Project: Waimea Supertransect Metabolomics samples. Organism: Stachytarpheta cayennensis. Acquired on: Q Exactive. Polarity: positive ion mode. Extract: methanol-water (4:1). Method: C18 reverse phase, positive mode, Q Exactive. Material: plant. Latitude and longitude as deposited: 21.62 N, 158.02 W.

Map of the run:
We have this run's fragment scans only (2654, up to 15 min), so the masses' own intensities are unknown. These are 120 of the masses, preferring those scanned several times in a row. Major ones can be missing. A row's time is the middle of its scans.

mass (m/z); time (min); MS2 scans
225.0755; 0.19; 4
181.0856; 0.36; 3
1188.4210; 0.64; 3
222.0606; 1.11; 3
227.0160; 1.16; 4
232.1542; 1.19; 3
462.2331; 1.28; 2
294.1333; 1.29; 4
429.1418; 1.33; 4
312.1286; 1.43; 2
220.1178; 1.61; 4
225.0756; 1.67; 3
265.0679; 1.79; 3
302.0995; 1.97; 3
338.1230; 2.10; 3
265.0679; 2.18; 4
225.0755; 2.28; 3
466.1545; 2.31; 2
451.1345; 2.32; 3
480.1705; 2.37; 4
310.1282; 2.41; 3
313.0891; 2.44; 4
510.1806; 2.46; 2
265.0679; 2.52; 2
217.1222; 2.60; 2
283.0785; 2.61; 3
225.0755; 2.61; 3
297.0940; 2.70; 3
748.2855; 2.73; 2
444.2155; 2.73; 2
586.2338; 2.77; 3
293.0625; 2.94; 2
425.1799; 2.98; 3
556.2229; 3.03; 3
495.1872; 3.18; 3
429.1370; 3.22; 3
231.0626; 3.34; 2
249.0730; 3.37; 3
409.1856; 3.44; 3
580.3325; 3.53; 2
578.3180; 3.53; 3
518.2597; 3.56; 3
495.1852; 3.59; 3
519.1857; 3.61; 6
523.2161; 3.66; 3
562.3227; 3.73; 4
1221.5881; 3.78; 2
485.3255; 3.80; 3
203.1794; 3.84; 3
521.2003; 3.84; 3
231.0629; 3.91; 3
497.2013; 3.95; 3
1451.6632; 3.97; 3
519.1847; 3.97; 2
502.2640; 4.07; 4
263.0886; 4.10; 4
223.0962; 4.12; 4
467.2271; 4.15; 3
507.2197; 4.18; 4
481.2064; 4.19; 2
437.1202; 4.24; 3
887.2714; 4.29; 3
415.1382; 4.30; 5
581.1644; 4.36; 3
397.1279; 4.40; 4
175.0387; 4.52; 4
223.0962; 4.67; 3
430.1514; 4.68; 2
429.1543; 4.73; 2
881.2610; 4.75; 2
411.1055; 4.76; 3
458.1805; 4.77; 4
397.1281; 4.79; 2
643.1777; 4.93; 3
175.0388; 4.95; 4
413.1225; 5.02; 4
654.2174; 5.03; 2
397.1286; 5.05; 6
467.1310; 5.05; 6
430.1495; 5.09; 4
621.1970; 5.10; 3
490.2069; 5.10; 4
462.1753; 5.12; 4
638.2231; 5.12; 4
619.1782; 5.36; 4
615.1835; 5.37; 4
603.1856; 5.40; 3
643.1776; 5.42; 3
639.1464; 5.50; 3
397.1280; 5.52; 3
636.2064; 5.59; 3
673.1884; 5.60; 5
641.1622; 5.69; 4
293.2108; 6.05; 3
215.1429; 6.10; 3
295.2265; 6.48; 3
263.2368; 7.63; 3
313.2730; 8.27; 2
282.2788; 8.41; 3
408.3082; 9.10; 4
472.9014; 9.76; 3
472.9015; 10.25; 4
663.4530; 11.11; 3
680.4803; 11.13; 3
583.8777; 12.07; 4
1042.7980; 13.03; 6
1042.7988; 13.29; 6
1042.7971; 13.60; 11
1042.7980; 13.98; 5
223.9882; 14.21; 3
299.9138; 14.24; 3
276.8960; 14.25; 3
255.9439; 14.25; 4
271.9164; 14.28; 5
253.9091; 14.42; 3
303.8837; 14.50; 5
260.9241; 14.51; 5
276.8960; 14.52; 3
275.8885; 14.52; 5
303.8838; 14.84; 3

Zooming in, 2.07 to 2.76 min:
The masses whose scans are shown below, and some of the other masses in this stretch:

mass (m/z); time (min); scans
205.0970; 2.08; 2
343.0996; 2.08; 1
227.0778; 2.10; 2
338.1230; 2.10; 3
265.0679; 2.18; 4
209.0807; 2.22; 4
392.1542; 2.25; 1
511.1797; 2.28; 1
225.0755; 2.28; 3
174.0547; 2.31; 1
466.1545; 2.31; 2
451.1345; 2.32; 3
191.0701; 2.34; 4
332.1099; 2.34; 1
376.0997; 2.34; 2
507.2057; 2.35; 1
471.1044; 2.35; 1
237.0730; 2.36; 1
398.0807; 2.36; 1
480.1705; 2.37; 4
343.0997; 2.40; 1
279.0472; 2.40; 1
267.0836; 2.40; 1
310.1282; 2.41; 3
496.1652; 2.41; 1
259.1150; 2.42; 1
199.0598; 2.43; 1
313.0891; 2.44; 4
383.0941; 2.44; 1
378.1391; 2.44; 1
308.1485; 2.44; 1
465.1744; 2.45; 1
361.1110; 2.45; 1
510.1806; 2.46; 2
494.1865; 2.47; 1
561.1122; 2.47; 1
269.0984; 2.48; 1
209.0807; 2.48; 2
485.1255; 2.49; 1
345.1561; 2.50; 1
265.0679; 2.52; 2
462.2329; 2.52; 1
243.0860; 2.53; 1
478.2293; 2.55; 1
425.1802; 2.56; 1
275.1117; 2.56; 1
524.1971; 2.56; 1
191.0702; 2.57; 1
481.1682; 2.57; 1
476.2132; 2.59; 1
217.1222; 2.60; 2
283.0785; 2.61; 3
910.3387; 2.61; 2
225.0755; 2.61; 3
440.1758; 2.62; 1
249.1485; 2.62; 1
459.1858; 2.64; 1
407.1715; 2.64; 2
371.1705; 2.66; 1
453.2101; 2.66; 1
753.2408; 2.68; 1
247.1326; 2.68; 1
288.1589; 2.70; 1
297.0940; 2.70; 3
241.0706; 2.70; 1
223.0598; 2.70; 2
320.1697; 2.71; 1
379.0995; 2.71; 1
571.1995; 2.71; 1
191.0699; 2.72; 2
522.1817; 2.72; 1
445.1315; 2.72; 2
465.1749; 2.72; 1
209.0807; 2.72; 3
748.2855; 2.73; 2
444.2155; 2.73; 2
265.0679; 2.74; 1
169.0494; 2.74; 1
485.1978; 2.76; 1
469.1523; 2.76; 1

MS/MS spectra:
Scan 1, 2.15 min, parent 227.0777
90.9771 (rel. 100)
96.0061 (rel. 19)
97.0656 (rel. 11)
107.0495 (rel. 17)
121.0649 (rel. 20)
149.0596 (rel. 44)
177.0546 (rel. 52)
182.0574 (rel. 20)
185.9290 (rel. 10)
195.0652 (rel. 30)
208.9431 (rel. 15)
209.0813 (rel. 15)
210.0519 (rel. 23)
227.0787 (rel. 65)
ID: Ion formula C11H12N2NaO2+; adduct and structure open.

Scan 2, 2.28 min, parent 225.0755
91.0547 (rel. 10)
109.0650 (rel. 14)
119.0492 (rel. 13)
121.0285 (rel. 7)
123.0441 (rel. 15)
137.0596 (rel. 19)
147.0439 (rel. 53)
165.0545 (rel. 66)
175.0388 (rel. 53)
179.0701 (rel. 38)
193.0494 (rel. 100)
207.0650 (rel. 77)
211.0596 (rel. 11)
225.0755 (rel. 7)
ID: Ion C11H13O5+, likely [M+H]+ of C11H12O5; structure open.
Peak formulas, by exact mass: 91.0547 C7H7+; 109.0650 C7H9O+; 119.0492 C8H7O+; 121.0285 C7H5O2+; 123.0441 C7H7O2+; 137.0596 C8H9O2+; 147.0439 C9H7O2+; 165.0545 C9H9O3+; 175.0388 C10H7O3+; 179.0701 C10H11O3+; 193.0494 C10H9O4+; 207.0650 C11H11O4+; 211.0596 C10H11O5+; 225.0755 precursor
Structure candidates for C11H12O5 [M+H]+, most likely first: COC1OC(=O)c2c(O)c(C)c(O)c(C)c21 (in silico) 0.07; COC(=O)C1=COC2OCC34OC3CC1C24 0.06; COC(=O)c1c(C)cc(=O)c(O)c(O)c1C 0.04; none of these 0.83

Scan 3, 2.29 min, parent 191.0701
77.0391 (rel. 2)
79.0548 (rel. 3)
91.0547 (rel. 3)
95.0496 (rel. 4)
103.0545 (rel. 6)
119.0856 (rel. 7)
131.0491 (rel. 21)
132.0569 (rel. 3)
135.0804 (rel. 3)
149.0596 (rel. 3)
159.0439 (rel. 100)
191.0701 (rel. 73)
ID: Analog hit: Sinapyl alcohol | COc1cc(C=CCO)cc(OC)c1O | [M+H-H2O]+ | delta -2.0157 | -H2. (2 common, 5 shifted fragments) That gives C11H11O3+. The scaffold is a hypothesis.
Peak formulas, by exact mass: 77.0391 C6H5+; 79.0548 C6H7+; 91.0547 C7H7+; 95.0496 C6H7O+; 103.0545 C8H7+; 119.0856 C9H11+; 131.0491 C9H7O+; 135.0804 C9H11O+; 149.0596 C9H9O2+; 159.0439 C10H7O2+; 191.0701 precursor

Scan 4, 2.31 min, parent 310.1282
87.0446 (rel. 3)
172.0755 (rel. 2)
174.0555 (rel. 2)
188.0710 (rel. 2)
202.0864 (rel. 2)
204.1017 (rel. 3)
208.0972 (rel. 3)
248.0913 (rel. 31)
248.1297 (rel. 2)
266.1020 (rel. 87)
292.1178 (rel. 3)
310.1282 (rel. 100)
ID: Ion formula C15H20NO6+; adduct and structure open.
Peak formulas, by exact mass: 248.0913 C13H14NO4+; 266.1020 C13H16NO5+; 310.1282 precursor
Structure candidates for C15H19NO6 [M+H]+, most likely first: methyl 2-amino-3,4-bis(1,3-dioxolan-2-yl)-6-methylbenzoate, COC(=O)c1c(C)cc(C2OCCO2)c(C2OCCO2)c1N 0.09; CCC1(O)c2cc3n(c(=O)c2COC1O)CCC31OCCO1 0.03; none of these 0.88

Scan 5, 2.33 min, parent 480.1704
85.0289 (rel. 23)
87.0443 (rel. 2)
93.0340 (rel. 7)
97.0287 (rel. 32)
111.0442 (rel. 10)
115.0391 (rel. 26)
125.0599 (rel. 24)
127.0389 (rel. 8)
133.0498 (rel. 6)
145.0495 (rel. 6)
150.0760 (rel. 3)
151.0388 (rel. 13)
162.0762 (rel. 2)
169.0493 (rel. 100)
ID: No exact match. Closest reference: Primeverin, COC(=O)c1ccc(OC)cc1OC1OC(COC2OCC(O)C(O)C2O)C(O)C(O)C1O ([M+NH4]+ 494.1868), shifted by -14.0157 (-CH2). 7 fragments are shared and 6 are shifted. Ion C19H30NO13+, neutral C19H26O13. The formula is firmer than the structure.
Peak formulas, by exact mass: 85.0289 C4H5O2+; 87.0443 C4H7O2+; 93.0340 C6H5O+; 97.0287 C5H5O2+; 111.0442 C6H7O2+; 115.0391 C5H7O3+; 125.0599 C7H9O2+; 127.0389 C6H7O3+; 133.0498 C5H9O4+; 145.0495 C6H9O4+; 151.0388 C8H7O3+; 169.0493 C8H9O4+

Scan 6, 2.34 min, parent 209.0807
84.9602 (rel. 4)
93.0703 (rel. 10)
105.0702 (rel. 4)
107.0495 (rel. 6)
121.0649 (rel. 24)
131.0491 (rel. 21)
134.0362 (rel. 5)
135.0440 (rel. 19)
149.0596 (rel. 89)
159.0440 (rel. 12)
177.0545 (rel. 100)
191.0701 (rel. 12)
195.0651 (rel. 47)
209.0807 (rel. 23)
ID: Ion formula C11H13O4+; adduct and structure open.
Peak formulas, by exact mass: 93.0703 C7H9+; 105.0702 C8H9+; 107.0495 C7H7O+; 121.0649 C8H9O+; 131.0491 C9H7O+; 135.0440 C8H7O2+; 149.0596 C9H9O2+; 159.0440 C10H7O2+; 177.0545 C10H9O3+; 191.0701 C11H11O3+; 195.0651 C10H11O4+; 209.0807 precursor

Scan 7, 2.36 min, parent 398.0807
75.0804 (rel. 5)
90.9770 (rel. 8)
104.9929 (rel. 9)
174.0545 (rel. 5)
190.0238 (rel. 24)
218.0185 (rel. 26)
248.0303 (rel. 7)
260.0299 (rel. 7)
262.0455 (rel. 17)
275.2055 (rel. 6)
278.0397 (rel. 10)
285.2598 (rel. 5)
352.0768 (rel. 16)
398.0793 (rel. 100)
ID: Precursor loses CH2O2 to 352.0768, C6H12O6 to 218.0185. Fragments with one fitting formula: 75.0804 C4H11O+.

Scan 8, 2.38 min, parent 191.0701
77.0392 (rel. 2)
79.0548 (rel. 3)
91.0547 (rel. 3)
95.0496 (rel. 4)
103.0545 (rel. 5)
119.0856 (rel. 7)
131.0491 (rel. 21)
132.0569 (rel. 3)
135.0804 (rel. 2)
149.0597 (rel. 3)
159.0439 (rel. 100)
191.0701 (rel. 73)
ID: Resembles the [M+H-H2O]+ spectrum of Sinapyl alcohol (COc1cc(C=CCO)cc(OC)c1O, m/z 193.0859); the precursor differs by -H2. 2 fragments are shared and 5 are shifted. That gives C11H11O3+. The scaffold is a hypothesis.
Peak formulas, by exact mass: 77.0392 C6H5+; 79.0548 C6H7+; 91.0547 C7H7+; 95.0496 C6H7O+; 103.0545 C8H7+; 119.0856 C9H11+; 131.0491 C9H7O+; 135.0804 C9H11O+; 149.0597 C9H9O2+; 159.0439 C10H7O2+; 191.0701 precursor

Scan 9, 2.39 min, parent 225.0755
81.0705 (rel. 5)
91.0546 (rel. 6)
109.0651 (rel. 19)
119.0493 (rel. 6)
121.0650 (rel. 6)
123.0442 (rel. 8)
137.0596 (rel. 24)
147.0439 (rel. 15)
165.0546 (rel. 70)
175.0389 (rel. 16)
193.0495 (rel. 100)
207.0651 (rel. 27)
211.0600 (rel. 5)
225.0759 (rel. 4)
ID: Ion formula C11H13O5+; adduct and structure open.
Peak formulas, by exact mass: 81.0705 C6H9+; 91.0546 C7H7+; 109.0651 C7H9O+; 119.0493 C8H7O+; 121.0650 C8H9O+; 123.0442 C7H7O2+; 137.0596 C8H9O2+; 147.0439 C9H7O2+; 165.0546 C9H9O3+; 175.0389 C10H7O3+; 193.0495 C10H9O4+; 207.0651 C11H11O4+; 211.0600 C10H11O5+; 225.0759 precursor

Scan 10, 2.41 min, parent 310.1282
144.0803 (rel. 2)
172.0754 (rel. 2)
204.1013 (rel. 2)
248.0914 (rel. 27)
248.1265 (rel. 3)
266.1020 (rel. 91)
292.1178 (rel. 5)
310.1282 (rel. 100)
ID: Ion formula C15H20NO6+; adduct and structure open.
Peak formulas, by exact mass: 248.0914 C13H14NO4+; 266.1020 C13H16NO5+; 292.1178 C15H18NO5+; 310.1282 precursor
Structure candidates for C15H19NO6 [M+H]+, most likely first: methyl 2-amino-3,4-bis(1,3-dioxolan-2-yl)-6-methylbenzoate, COC(=O)c1c(C)cc(C2OCCO2)c(C2OCCO2)c1N 0.09; CCC1(O)c2cc3n(c(=O)c2COC1O)CCC31OCCO1 0.03; none of these 0.88

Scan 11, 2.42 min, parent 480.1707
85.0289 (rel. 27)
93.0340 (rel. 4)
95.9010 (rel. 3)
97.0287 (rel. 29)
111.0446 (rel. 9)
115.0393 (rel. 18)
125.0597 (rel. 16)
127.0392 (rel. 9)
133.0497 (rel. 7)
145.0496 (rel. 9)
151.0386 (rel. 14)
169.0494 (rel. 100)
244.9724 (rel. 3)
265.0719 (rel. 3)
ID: Level 3: related to the [M+NH4]+ ion of Primeverin, COC(=O)c1ccc(OC)cc1OC1OC(COC2OCC(O)C(O)C2O)C(O)C(O)C1O, with -CH2 (-14.0157 Da). (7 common, 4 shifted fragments) Formula C19H26O13, [M+NH4]+. The formula is firmer than the structure.
Peak formulas, by exact mass: 85.0289 C4H5O2+; 93.0340 C6H5O+; 97.0287 C5H5O2+; 111.0446 C6H7O2+; 115.0393 C5H7O3+; 125.0597 C7H9O2+; 127.0392 C6H7O3+; 133.0497 C5H9O4+; 145.0496 C6H9O4+; 151.0386 C8H7O3+; 169.0494 C8H9O4+

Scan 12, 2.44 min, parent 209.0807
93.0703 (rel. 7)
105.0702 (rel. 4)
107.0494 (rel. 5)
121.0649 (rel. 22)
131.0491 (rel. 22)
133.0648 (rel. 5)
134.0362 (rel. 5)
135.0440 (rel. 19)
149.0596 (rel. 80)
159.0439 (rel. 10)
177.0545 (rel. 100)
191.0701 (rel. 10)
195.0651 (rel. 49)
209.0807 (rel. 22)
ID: Ion formula C11H13O4+; adduct and structure open.
Peak formulas, by exact mass: 93.0703 C7H9+; 107.0494 C7H7O+; 121.0649 C8H9O+; 131.0491 C9H7O+; 133.0648 C9H9O+; 135.0440 C8H7O2+; 149.0596 C9H9O2+; 159.0439 C10H7O2+; 177.0545 C10H9O3+; 191.0701 C11H11O3+; 195.0651 C10H11O4+; 209.0807 precursor

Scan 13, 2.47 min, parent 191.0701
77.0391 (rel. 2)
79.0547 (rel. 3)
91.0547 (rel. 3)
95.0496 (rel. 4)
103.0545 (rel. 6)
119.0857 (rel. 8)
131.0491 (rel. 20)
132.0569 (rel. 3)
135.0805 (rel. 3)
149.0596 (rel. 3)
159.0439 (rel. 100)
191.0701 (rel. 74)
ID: Level 3: related to the [M+H-H2O]+ ion of Sinapyl alcohol, COc1cc(C=CCO)cc(OC)c1O, with -H2 (-2.0157 Da). (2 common, 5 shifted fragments) Ion formula C11H11O3+. Treat the relationship as a lead only.
Peak formulas, by exact mass: 77.0391 C6H5+; 79.0547 C6H7+; 91.0547 C7H7+; 95.0496 C6H7O+; 103.0545 C8H7+; 119.0857 C9H11+; 131.0491 C9H7O+; 135.0805 C9H11O+; 149.0596 C9H9O2+; 159.0439 C10H7O2+; 191.0701 precursor

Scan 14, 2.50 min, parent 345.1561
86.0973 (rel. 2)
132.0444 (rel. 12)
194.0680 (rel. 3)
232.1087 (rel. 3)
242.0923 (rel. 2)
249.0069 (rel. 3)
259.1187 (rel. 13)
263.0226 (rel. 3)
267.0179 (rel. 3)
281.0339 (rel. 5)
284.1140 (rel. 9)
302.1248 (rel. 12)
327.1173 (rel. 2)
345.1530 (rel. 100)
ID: Not annotated.

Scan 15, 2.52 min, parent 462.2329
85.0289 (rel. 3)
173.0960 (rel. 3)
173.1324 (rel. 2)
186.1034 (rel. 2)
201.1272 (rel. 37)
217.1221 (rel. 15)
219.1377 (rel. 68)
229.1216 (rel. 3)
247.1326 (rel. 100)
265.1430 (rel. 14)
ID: Ion C21H36NO10+, likely [M+NH4]+ of C21H32O10; structure open.
Peak formulas, by exact mass: 201.1272 C14H17O+; 217.1221 C14H17O2+; 219.1377 C14H19O2+; 247.1326 C15H19O3+; 265.1430 C15H21O4+

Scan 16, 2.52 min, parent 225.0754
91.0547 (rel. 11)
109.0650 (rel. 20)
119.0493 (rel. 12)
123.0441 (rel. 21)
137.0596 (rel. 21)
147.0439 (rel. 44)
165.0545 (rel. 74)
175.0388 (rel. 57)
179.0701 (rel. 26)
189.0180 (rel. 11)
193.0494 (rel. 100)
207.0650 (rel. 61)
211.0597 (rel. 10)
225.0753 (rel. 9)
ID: Ion C11H13O5+, likely [M+H]+ of C11H12O5; structure open.
Peak formulas, by exact mass: 91.0547 C7H7+; 109.0650 C7H9O+; 119.0493 C8H7O+; 123.0441 C7H7O2+; 137.0596 C8H9O2+; 147.0439 C9H7O2+; 165.0545 C9H9O3+; 175.0388 C10H7O3+; 179.0701 C10H11O3+; 193.0494 C10H9O4+; 207.0650 C11H11O4+; 211.0597 C10H11O5+; 225.0753 precursor
Structure candidates for C11H12O5 [M+H]+, most likely first: COC1OC(=O)c2c(O)c(C)c(O)c(C)c21 (in silico) 0.07; COC(=O)C1=COC2OCC34OC3CC1C24 0.06; COC(=O)c1c(C)cc(=O)c(O)c(O)c1C 0.04; none of these 0.83

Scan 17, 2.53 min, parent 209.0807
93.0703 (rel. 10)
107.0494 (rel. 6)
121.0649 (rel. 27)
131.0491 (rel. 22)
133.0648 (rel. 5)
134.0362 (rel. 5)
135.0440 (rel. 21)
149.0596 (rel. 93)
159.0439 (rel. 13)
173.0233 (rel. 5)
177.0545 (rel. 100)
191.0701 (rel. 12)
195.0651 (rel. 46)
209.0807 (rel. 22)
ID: Ion formula C11H13O4+; adduct and structure open.
Peak formulas, by exact mass: 93.0703 C7H9+; 107.0494 C7H7O+; 121.0649 C8H9O+; 131.0491 C9H7O+; 133.0648 C9H9O+; 135.0440 C8H7O2+; 149.0596 C9H9O2+; 159.0439 C10H7O2+; 177.0545 C10H9O3+; 191.0701 C11H11O3+; 195.0651 C10H11O4+; 209.0807 precursor

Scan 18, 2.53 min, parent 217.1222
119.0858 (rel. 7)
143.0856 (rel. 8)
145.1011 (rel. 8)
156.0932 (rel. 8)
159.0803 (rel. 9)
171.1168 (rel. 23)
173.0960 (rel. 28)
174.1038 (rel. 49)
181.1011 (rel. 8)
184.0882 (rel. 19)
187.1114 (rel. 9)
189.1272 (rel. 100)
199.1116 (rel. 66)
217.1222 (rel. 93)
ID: Ion formula C14H17O2+; adduct and structure open.
Peak formulas, by exact mass: 119.0858 C9H11+; 143.0856 C11H11+; 145.1011 C11H13+; 159.0803 C11H11O+; 171.1168 C13H15+; 173.0960 C12H13O+; 174.1038 C12H14O+•; 181.1011 C14H13+; 184.0882 C13H12O+•; 187.1114 C13H15O+; 189.1272 C13H17O+; 199.1116 C14H15O+; 217.1222 precursor

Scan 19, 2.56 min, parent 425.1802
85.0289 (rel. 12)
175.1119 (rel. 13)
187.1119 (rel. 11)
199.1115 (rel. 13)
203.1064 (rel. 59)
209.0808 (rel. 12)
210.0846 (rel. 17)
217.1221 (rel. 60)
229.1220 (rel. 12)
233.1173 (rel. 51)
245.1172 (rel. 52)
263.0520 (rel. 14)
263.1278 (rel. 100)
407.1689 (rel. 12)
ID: Ion formula C21H29O9+; adduct and structure open.
Peak formulas, by exact mass: 85.0289 C4H5O2+; 175.1119 C12H15O+; 187.1119 C13H15O+; 199.1115 C14H15O+; 203.1064 C13H15O2+; 209.0808 C11H13O4+; 217.1221 C14H17O2+; 229.1220 C15H17O2+; 233.1173 C14H17O3+; 245.1172 C15H17O3+; 263.1278 C15H19O4+

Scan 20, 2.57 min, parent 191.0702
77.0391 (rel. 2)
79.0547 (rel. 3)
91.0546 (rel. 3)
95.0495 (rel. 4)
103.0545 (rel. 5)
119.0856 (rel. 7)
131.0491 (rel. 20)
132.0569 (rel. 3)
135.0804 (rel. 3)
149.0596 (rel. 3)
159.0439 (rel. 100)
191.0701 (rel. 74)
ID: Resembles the [M+H-H2O]+ spectrum of Sinapyl alcohol (COc1cc(C=CCO)cc(OC)c1O, m/z 193.0859); the precursor differs by -H2. (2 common, 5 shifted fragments) Ion formula C11H11O3+. Treat the relationship as a lead only.
Peak formulas, by exact mass: 77.0391 C6H5+; 79.0547 C6H7+; 91.0546 C7H7+; 95.0495 C6H7O+; 103.0545 C8H7+; 119.0856 C9H11+; 131.0491 C9H7O+; 135.0804 C9H11O+; 149.0596 C9H9O2+; 159.0439 C10H7O2+; 191.0701 precursor

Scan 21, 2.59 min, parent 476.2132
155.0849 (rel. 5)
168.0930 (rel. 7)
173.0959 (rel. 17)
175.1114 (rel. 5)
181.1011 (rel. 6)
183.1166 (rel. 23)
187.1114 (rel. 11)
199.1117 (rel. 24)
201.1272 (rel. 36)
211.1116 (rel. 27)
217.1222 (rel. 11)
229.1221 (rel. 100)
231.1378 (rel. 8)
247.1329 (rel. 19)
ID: Formula candidates: C21H34NO11+, score 0.37.

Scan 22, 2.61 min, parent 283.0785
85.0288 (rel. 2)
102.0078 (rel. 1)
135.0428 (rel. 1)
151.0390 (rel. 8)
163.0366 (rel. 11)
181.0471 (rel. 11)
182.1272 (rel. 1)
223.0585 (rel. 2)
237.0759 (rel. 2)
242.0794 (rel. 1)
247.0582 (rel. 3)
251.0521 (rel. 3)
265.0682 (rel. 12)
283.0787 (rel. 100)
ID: Ion C11H16NaO7+, likely [M+Na]+ of C11H16O7; structure open.
Peak formulas, by exact mass: 85.0288 C4H5O2+; 151.0390 C8H7O3+; 163.0366 C7H8NaO3+; 181.0471 C7H10NaO4+; 223.0585 C9H12NaO5+; 242.0794 C11H14O6+•; 251.0521 C10H12NaO6+; 265.0682 C11H14NaO6+; 283.0787 precursor

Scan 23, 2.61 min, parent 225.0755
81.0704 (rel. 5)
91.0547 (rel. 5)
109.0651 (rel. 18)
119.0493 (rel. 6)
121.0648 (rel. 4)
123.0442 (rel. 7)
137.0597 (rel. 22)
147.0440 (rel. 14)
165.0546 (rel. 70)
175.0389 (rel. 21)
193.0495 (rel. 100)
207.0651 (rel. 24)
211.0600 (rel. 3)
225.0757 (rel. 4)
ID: Ion formula C11H13O5+; adduct and structure open.
Peak formulas, by exact mass: 81.0704 C6H9+; 91.0547 C7H7+; 109.0651 C7H9O+; 119.0493 C8H7O+; 121.0648 C8H9O+; 123.0442 C7H7O2+; 137.0597 C8H9O2+; 147.0440 C9H7O2+; 165.0546 C9H9O3+; 175.0389 C10H7O3+; 193.0495 C10H9O4+; 207.0651 C11H11O4+; 225.0757 precursor

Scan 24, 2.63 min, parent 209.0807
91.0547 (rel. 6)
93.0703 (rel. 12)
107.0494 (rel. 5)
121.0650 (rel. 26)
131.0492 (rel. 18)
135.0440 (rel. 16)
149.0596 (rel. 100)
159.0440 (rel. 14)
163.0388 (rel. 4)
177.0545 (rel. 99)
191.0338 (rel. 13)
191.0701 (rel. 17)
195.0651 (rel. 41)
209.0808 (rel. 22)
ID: Ion formula C11H13O4+; adduct and structure open.
Peak formulas, by exact mass: 91.0547 C7H7+; 93.0703 C7H9+; 107.0494 C7H7O+; 121.0650 C8H9O+; 131.0492 C9H7O+; 135.0440 C8H7O2+; 149.0596 C9H9O2+; 159.0440 C10H7O2+; 163.0388 C9H7O3+; 177.0545 C10H9O3+; 191.0701 C11H11O3+; 195.0651 C10H11O4+; 209.0808 precursor

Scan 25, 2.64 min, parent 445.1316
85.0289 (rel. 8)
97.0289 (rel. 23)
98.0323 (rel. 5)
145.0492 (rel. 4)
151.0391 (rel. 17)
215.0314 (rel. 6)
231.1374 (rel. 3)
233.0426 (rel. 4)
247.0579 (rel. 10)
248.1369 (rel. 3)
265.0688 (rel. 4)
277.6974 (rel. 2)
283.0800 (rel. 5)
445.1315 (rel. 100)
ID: Ion C17H26NaO12+, likely [M+Na]+ of C17H26O12; structure open. Class: Prenol lipids.
Peak formulas, by exact mass: 85.0289 C4H5O2+; 97.0289 C5H5O2+; 145.0492 C6H9O4+; 151.0391 C8H7O3+; 231.1374 C15H19O2+; 233.0426 C10H10NaO5+; 247.0579 C11H12NaO5+; 265.0688 C11H14NaO6+; 283.0800 C11H16NaO7+; 445.1315 precursor
Structure candidates for C17H26O12 [M+Na]+, most likely first: Lamiide, COC(=O)C1=COC(OC2OC(CO)C(O)C(O)C2O)C2C1(O)CC(O)C2(C)O 0.06; COC(=O)C1=COC(OC2OC(CO)C(O)C(O)C2O)C2C(C)(O)CC(O)C12O 0.04; none of these 0.90

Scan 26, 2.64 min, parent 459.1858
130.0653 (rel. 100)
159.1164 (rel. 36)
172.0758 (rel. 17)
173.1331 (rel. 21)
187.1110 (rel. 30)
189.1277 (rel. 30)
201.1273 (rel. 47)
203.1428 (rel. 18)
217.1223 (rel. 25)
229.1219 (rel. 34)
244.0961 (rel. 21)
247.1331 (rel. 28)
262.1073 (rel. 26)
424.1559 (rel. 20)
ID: Tentative composition C21H31O11+.
Peak formulas, by exact mass: 159.1164 C12H15+; 173.1331 C13H17+; 187.1110 C13H15O+; 189.1277 C13H17O+; 201.1273 C14H17O+; 203.1428 C14H19O+; 217.1223 C14H17O2+; 229.1219 C15H17O2+; 247.1331 C15H19O3+

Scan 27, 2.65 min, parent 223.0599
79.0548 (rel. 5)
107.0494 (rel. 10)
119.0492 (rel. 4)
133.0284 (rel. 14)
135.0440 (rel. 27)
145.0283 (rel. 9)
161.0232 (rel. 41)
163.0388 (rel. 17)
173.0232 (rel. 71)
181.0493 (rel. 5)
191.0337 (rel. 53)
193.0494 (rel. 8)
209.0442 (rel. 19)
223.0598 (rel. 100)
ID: Ion formula C11H11O5+; adduct and structure open. Possibly formed in the source.
Peak formulas, by exact mass: 79.0548 C6H7+; 107.0494 C7H7O+; 119.0492 C8H7O+; 133.0284 C8H5O2+; 135.0440 C8H7O2+; 145.0283 C9H5O2+; 161.0232 C9H5O3+; 163.0388 C9H7O3+; 181.0493 C9H9O4+; 191.0337 C10H7O4+; 193.0494 C10H9O4+; 209.0442 C10H9O5+; 223.0598 precursor

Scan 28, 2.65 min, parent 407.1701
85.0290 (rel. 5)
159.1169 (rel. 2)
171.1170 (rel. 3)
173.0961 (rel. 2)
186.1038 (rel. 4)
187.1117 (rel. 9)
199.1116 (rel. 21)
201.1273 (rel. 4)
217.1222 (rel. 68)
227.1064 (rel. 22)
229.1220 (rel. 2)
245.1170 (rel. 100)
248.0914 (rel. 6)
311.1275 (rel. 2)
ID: Ion formula C21H27O8+; adduct and structure open.
Peak formulas, by exact mass: 85.0290 C4H5O2+; 187.1117 C13H15O+; 199.1116 C14H15O+; 217.1222 C14H17O2+; 227.1064 C15H15O2+; 245.1170 C15H17O3+

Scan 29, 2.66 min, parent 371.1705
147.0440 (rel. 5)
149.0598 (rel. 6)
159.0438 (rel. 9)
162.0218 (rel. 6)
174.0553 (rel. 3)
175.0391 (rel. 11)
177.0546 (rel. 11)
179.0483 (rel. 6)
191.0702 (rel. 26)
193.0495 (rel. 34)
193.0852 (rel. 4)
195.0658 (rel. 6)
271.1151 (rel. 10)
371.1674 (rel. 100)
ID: Formula candidates: C18H27O8+, score 0.17.

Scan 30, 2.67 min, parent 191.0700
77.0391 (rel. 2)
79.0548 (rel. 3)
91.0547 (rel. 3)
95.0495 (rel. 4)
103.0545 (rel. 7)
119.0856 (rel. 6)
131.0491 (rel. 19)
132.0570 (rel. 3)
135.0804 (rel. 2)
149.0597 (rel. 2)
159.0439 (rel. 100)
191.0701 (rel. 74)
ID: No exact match. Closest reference: Sinapyl alcohol, COc1cc(C=CCO)cc(OC)c1O ([M+H-H2O]+ 193.0859), shifted by -2.0157 (-H2). 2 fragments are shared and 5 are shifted. Ion formula C11H11O3+. The scaffold is a hypothesis.
Peak formulas, by exact mass: 77.0391 C6H5+; 79.0548 C6H7+; 91.0547 C7H7+; 95.0495 C6H7O+; 103.0545 C8H7+; 119.0856 C9H11+; 131.0491 C9H7O+; 135.0804 C9H11O+; 149.0597 C9H9O2+; 159.0439 C10H7O2+; 191.0701 precursor

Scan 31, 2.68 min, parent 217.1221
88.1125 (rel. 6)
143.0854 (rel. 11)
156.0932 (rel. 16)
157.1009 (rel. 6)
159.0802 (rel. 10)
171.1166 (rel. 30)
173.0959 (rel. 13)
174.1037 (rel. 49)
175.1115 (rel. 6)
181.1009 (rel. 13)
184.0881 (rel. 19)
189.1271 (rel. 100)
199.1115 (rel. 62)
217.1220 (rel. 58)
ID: Ion formula C14H17O2+; adduct and structure open.
Peak formulas, by exact mass: 143.0854 C11H11+; 156.0932 C12H12+•; 157.1009 C12H13+; 159.0802 C11H11O+; 171.1166 C13H15+; 173.0959 C12H13O+; 174.1037 C12H14O+•; 175.1115 C12H15O+; 181.1009 C14H13+; 184.0881 C13H12O+•; 189.1271 C13H17O+; 199.1115 C14H15O+; 217.1220 precursor

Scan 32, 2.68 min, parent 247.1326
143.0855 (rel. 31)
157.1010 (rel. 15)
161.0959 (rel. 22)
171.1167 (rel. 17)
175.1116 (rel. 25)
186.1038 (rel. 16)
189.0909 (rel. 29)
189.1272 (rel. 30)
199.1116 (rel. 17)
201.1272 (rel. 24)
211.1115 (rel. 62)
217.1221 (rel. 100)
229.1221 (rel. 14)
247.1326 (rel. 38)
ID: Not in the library, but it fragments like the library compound (CC1C(=O)OC2C1CCC1(C)C(=O)C(=O)C(O)C(C)C21) offset by -34.0055 = -H2O2. 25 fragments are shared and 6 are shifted. So [M+H]+ of C15H18O3. The link is tentative.
Peak formulas, by exact mass: 143.0855 C11H11+; 157.1010 C12H13+; 161.0959 C11H13O+; 171.1167 C13H15+; 175.1116 C12H15O+; 189.0909 C12H13O2+; 189.1272 C13H17O+; 199.1116 C14H15O+; 201.1272 C14H17O+; 211.1115 C15H15O+; 217.1221 C14H17O2+; 229.1221 C15H17O2+; 247.1326 precursor

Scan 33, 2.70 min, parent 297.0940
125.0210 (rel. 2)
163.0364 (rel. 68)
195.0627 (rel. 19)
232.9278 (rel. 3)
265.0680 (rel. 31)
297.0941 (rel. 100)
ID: Ion C12H18NaO7+, likely [M+Na]+ of C12H18O7; structure open.
Peak formulas, by exact mass: 163.0364 C7H8NaO3+; 195.0627 C8H12NaO4+; 265.0680 C11H14NaO6+; 297.0941 precursor

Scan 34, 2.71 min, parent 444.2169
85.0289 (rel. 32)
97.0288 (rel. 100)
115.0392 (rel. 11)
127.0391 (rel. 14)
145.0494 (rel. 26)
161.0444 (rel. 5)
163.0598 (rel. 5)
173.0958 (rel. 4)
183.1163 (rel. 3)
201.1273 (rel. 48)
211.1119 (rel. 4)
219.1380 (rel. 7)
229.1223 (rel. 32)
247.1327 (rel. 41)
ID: Formula candidates: C28H30NO4+, score 0.78. Assuming C28H30NO4+: peaks explained: 247.1327 C15H19O3+, 229.1223 C15H17O2+, 219.1380 C14H19O2+, 201.1273 C14H17O+, 145.0494 C6H9O4+, 127.0391 C6H7O3+, 115.0392 C5H7O3+, 97.0288 C5H5O2+, 85.0289 C4H5O2+.

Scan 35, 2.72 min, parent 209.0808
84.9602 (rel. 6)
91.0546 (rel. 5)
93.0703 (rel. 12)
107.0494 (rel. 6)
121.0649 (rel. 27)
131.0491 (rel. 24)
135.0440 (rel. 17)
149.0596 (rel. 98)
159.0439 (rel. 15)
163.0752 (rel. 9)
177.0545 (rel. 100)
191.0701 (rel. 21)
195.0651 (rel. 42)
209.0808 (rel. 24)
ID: Ion formula C11H13O4+; adduct and structure open.
Peak formulas, by exact mass: 91.0546 C7H7+; 93.0703 C7H9+; 107.0494 C7H7O+; 121.0649 C8H9O+; 131.0491 C9H7O+; 135.0440 C8H7O2+; 149.0596 C9H9O2+; 159.0439 C10H7O2+; 163.0752 C10H11O2+; 177.0545 C10H9O3+; 191.0701 C11H11O3+; 195.0651 C10H11O4+; 209.0808 precursor

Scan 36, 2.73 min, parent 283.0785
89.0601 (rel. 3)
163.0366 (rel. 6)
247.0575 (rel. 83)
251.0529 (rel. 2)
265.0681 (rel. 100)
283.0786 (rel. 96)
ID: Ion C11H16NaO7+, likely [M+Na]+ of C11H16O7; structure open.
Peak formulas, by exact mass: 163.0366 C7H8NaO3+; 265.0681 C11H14NaO6+; 283.0786 precursor

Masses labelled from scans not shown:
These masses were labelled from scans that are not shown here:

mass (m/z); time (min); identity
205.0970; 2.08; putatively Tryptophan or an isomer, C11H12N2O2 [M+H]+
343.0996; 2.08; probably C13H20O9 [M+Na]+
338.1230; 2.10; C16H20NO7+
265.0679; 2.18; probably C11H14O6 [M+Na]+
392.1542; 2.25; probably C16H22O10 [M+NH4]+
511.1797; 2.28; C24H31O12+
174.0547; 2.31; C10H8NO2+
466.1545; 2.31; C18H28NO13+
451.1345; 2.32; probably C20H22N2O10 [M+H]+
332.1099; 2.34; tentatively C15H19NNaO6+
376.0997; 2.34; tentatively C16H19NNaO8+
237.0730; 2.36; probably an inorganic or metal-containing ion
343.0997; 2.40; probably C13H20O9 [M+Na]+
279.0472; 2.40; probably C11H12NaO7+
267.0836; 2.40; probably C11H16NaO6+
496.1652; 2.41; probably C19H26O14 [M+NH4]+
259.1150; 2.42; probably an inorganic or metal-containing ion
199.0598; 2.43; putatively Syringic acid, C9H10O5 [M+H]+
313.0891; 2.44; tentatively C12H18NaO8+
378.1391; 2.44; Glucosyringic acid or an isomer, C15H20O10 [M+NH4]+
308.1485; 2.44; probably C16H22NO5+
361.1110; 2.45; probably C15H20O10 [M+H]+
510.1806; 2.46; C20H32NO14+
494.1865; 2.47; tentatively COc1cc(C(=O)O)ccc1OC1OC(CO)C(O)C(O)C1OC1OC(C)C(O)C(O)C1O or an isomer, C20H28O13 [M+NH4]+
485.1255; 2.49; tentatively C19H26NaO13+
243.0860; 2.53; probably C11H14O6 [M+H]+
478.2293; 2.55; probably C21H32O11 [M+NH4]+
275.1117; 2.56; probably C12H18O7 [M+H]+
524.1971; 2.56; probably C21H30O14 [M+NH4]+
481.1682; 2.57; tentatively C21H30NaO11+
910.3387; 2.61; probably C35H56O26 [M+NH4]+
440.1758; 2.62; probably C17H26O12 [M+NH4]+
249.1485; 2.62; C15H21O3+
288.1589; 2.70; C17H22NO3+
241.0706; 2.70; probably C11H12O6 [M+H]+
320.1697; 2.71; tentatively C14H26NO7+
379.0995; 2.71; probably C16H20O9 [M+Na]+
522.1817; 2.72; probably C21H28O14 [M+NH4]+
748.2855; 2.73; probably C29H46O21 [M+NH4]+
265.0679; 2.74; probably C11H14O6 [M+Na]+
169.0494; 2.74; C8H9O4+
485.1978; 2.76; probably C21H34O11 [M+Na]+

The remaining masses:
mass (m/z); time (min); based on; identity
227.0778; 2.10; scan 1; probably C11H12N2NaO2+
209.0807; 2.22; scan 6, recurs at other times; C11H13O4+ (perhaps background, or a peak's tail)
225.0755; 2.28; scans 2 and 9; probably C11H12O5 [M+H]+
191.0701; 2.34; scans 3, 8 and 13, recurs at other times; C11H11O3+ (perhaps background, or a peak's tail)
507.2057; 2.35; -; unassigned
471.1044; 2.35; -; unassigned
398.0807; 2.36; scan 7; unassigned
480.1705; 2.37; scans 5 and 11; probably C19H26O13 [M+NH4]+
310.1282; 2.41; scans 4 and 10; C15H20NO6+
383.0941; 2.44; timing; probably [M+Na]+ of the molecule that gives 378.1391 (Glucosyringic acid or an isomer)
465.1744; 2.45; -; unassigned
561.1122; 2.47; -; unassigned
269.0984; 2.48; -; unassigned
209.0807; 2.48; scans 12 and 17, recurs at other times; C11H13O4+ (perhaps background, or a peak's tail)
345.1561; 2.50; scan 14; unassigned
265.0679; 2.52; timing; probably [M+Na]+ of the molecule that gives 243.0860 (C11H14O6)
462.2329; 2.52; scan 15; probably C21H32O10 [M+NH4]+
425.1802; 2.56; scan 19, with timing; probably [M+H-2H2O]+ of the molecule that gives 478.2293 (C21H32O11)
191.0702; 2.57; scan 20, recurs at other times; C11H11O3+ (perhaps background, or a peak's tail)
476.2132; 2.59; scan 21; unassigned
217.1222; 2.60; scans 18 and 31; C14H17O2+
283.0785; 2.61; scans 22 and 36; probably C11H16O7 [M+Na]+
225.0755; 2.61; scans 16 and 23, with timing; probably [M+H-H2O]+ of the molecule that gives 243.0860 (C11H14O6)
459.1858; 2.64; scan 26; tentatively C21H31O11+
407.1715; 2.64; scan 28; C21H27O8+
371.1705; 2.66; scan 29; unassigned
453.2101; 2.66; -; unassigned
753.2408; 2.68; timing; probably [M+Na]+ of the molecule that gives 748.2855 (C29H46O21)
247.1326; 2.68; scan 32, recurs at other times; probably C15H18O3 [M+H]+ (perhaps background, or a peak's tail)
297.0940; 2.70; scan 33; probably C12H18O7 [M+Na]+
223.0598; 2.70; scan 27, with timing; probably [M+H-H2O]+ of the molecule that gives 241.0706 (C11H12O6)
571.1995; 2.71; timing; probably [2M+Na]+ of the molecule that gives 297.0940 (C12H18O7)
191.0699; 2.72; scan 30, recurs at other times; C11H11O3+ (perhaps background, or a peak's tail)
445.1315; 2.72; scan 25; probably C17H26O12 [M+Na]+
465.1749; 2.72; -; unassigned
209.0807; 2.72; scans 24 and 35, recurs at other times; C11H13O4+ (perhaps background, or a peak's tail)
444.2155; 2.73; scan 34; unassigned
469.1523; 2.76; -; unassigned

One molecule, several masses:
- At 2.44 min, 2 masses probably come from one molecule, Glucosyringic acid or an isomer (C15H20O10): 378.1391 [M+NH4]+ and 383.0941 [M+Na]+.
- At 2.53 min, 3 masses probably come from one molecule, C11H14O6: 243.0860 [M+H]+, 265.0679 [M+Na]+ and 225.0755 [M+H-H2O]+.
- At 2.55 min, 2 masses probably come from one molecule, C21H32O11: 478.2293 [M+NH4]+ and 425.1802 [M+H-2H2O]+.
- At 2.70 min, 2 masses probably come from one molecule, C12H18O7: 297.0940 [M+Na]+ and 571.1995 [2M+Na]+.
- At 2.70 min, 2 masses probably come from one molecule, C11H12O6: 241.0706 [M+H]+ and 223.0598 [M+H-H2O]+.
- At 2.73 min, 2 masses probably come from one molecule, C29H46O21: 748.2855 [M+NH4]+ and 753.2408 [M+Na]+.